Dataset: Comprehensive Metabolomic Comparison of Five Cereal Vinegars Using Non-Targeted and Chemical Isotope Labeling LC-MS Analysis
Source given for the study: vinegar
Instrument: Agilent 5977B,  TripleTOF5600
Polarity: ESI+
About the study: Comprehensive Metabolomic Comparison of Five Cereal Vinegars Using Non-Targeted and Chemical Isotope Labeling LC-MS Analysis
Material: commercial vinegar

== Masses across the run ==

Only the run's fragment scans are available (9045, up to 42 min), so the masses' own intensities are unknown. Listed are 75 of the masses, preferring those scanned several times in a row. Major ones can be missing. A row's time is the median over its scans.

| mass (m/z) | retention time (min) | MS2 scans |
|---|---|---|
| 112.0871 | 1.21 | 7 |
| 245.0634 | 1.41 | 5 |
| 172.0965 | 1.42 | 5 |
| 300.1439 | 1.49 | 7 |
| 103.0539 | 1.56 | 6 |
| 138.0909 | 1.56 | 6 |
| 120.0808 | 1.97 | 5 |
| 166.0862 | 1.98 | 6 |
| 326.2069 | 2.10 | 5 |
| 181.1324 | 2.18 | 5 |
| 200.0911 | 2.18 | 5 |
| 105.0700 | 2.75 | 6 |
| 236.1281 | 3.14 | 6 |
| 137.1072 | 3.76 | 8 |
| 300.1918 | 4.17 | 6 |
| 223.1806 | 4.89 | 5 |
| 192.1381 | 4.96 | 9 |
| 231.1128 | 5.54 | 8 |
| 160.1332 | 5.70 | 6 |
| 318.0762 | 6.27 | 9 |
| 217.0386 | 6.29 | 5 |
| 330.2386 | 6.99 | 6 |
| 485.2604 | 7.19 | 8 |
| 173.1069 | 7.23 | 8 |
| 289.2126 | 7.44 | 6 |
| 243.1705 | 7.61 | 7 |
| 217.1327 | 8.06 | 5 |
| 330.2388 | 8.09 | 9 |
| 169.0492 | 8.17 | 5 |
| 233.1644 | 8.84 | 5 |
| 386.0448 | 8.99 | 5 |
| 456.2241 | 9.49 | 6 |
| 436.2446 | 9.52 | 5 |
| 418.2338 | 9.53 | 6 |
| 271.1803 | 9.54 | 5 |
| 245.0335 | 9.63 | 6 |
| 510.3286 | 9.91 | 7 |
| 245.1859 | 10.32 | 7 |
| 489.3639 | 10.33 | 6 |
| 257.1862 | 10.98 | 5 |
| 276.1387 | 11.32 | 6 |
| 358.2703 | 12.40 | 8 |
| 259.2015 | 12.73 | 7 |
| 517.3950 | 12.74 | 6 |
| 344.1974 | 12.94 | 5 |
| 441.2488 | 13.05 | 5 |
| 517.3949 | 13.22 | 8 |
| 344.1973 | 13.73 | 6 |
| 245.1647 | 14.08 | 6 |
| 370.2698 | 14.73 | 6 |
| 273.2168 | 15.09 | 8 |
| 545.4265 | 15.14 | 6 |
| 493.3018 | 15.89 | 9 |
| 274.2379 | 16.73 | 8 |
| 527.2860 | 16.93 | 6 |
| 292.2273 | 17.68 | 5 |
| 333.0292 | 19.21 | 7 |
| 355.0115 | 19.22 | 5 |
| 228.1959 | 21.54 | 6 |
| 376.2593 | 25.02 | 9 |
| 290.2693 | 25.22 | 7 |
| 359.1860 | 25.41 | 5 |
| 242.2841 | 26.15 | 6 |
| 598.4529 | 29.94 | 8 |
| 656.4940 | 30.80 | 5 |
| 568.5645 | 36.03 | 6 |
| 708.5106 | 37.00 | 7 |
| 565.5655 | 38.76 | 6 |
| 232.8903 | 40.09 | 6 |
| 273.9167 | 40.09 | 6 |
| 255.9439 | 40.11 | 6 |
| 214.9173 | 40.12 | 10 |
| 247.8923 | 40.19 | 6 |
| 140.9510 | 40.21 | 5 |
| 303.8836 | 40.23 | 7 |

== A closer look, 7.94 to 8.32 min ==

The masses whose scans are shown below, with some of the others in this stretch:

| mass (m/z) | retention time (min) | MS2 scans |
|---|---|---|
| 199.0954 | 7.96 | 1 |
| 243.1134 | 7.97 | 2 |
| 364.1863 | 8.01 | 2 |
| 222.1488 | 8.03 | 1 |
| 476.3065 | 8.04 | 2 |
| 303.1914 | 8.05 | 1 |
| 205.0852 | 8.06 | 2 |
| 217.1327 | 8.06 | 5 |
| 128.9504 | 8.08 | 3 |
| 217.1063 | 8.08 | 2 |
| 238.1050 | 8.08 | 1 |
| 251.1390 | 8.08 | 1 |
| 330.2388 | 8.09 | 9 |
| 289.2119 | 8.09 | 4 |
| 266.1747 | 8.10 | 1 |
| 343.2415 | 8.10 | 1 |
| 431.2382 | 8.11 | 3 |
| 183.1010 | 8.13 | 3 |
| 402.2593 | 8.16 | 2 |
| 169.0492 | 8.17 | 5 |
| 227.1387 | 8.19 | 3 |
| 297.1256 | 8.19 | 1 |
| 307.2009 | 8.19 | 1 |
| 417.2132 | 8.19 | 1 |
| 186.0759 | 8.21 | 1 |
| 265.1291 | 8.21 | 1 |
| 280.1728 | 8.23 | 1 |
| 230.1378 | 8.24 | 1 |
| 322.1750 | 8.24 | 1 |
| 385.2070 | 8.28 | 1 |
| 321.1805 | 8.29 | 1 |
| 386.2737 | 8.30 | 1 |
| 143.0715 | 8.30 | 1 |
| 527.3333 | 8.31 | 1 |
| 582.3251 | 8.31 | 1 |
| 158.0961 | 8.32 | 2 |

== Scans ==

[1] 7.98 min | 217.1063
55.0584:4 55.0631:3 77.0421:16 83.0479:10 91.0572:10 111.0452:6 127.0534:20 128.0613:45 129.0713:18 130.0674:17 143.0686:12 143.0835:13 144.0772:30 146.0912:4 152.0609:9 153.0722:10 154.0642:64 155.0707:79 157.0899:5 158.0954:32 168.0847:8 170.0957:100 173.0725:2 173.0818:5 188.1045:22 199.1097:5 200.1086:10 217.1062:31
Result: Ion formula probably C10H17O5+. The call may need more than this one scan. Much of the strong signal is not assigned to this ion.

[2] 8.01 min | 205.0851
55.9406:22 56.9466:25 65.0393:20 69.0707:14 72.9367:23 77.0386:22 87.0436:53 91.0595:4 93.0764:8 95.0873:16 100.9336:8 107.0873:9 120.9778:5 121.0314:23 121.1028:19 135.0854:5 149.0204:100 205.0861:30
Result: Ion C12H13O3+, likely [M+H]+ of C12H12O3; structure open. Much of the strong signal is not assigned to this ion.

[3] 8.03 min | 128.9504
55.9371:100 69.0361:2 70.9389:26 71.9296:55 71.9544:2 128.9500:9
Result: Ion formula probably C2H3Cl2O2+. Much of the strong signal is not assigned to this ion.

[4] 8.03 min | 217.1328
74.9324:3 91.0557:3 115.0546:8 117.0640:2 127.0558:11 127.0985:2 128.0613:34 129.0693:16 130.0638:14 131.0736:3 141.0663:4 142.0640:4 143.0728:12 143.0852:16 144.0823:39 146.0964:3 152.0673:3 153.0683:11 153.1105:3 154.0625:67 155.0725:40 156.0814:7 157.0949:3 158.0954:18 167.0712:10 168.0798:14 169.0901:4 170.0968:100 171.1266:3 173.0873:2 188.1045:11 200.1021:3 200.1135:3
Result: By mass alone: 170.0968 C12H12N+, 156.0814 C11H10N+, 143.0852 C11H11+, 115.0546 C9H7+.

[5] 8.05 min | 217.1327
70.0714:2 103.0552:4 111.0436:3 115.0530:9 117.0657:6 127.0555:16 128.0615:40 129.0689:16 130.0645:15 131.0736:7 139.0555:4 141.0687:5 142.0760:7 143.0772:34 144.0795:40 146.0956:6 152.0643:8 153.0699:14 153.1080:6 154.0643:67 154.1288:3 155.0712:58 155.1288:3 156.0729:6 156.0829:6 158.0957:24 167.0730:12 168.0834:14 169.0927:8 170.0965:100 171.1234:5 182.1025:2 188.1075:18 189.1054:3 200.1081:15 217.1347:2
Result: Ion C13H17N2O+, likely [M+H]+ of C13H16N2O; structure open. Confidence 1.00.

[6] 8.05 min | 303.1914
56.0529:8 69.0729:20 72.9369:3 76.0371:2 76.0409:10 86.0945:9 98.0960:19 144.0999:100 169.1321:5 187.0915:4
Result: Ion formula probably C14H27N2O5+. The call may need more than this one scan. Much of the strong signal is not assigned to this ion.

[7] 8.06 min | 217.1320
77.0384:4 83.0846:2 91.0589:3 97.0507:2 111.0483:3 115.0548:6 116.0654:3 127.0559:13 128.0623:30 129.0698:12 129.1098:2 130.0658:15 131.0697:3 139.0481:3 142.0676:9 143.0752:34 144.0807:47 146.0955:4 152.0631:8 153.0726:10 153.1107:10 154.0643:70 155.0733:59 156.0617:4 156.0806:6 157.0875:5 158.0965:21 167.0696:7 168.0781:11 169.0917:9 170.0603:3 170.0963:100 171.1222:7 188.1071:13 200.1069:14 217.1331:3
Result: Ion C13H17N2O+, likely [M+H]+ of C13H16N2O; structure open. Confidence 0.99.

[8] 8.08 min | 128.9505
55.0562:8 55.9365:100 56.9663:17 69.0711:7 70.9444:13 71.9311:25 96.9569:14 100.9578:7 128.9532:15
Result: Likely inorganic or metal-containing ion. Confidence 0.80.

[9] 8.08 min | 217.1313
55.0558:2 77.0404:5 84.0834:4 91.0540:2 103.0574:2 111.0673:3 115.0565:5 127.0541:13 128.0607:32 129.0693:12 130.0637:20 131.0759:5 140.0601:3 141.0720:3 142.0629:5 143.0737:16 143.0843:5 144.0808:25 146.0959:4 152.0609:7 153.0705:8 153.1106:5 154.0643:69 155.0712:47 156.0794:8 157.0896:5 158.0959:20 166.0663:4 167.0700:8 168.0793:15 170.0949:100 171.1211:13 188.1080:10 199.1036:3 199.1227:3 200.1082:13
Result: No annotation.

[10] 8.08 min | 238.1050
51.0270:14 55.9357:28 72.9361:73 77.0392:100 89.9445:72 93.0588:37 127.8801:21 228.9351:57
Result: Composition C10H17NNaO4+; not identified further. Another ion of the same compound would help confirm this.

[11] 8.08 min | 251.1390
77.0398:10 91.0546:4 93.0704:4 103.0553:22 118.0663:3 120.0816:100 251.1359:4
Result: [M+H]+ of C13H18N2O3; a weak lead is 2-[[(2S)-2-aminobutanoyl]amino]-3-phenylpropanoic acid, CCC(N)C(=O)NC(Cc1ccccc1)C(=O)O or something close to it. Confidence 0.51. Likely class: Carboxylic acids and derivatives.

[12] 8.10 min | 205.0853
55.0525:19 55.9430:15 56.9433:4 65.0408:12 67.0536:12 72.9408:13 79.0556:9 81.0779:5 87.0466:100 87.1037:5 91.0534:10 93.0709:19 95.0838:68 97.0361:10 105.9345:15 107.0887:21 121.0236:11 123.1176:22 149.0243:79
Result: Precursor loses C4H8 to 149.0243. Ion formula probably C12H13O3+. A better scan would help confirm this. Much of the strong signal is not assigned to this ion.

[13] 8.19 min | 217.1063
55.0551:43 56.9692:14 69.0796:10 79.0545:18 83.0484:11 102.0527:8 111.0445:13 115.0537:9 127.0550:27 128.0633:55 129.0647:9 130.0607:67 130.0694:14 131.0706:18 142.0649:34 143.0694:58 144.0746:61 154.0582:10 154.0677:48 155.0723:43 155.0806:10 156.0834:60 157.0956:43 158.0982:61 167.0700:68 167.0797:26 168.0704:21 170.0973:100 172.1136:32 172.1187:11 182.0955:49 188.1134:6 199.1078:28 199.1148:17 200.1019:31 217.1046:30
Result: By mass alone: 142.0649 C10H8N+, 127.0550 C10H7+, 79.0545 C6H7+, 55.0551 C4H7+.

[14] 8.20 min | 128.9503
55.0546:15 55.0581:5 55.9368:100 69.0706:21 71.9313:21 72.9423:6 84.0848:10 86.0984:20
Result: Likely inorganic or metal-containing ion. Confidence 0.80.

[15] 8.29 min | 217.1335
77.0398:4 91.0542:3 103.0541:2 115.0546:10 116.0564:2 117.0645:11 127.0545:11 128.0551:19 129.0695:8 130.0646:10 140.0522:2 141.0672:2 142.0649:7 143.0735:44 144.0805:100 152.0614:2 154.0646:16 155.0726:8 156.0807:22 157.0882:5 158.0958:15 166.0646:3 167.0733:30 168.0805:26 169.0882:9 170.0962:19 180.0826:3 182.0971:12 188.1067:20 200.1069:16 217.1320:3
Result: Composition C13H17N2O+; not identified further. Confidence 1.00.

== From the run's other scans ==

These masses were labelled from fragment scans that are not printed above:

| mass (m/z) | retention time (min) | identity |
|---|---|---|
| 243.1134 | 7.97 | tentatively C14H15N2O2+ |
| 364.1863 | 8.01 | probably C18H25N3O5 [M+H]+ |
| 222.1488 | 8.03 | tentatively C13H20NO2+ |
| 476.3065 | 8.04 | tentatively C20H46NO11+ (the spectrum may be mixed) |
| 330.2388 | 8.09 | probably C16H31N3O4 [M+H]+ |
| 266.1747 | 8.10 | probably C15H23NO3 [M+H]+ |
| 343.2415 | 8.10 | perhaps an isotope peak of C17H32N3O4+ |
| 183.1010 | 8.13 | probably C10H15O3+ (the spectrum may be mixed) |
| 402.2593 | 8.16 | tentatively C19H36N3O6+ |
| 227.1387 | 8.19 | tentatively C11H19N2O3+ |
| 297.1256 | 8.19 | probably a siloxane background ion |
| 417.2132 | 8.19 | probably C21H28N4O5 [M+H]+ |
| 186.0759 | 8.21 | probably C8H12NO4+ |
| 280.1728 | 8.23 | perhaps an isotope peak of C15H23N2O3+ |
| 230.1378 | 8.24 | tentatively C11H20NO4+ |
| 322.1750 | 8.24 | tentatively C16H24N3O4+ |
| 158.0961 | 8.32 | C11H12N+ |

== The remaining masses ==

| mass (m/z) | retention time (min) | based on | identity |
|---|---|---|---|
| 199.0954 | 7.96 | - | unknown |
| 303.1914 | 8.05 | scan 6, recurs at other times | tentatively C14H27N2O5+ (the spectrum may be mixed) (perhaps background, or a peak's tail) |
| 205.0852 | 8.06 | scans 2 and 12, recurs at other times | probably C12H12O3 [M+H]+ (the spectrum may be mixed) (perhaps background, or a peak's tail) |
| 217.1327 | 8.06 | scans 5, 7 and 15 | probably C13H16N2O [M+H]+ |
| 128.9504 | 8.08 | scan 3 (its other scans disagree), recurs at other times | tentatively C2H3Cl2O2+ (the spectrum may be mixed) (perhaps background, or a peak's tail) |
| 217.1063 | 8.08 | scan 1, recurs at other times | tentatively C10H17O5+ (the spectrum may be mixed) (perhaps background, or a peak's tail) |
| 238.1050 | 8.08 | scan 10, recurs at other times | probably C10H17NNaO4+ (perhaps background, or a peak's tail) |
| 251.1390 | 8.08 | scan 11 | tentatively 2-[[(2S)-2-aminobutanoyl]amino]-3-phenylpropanoic acid or an isomer, C13H18N2O3 [M+H]+ |
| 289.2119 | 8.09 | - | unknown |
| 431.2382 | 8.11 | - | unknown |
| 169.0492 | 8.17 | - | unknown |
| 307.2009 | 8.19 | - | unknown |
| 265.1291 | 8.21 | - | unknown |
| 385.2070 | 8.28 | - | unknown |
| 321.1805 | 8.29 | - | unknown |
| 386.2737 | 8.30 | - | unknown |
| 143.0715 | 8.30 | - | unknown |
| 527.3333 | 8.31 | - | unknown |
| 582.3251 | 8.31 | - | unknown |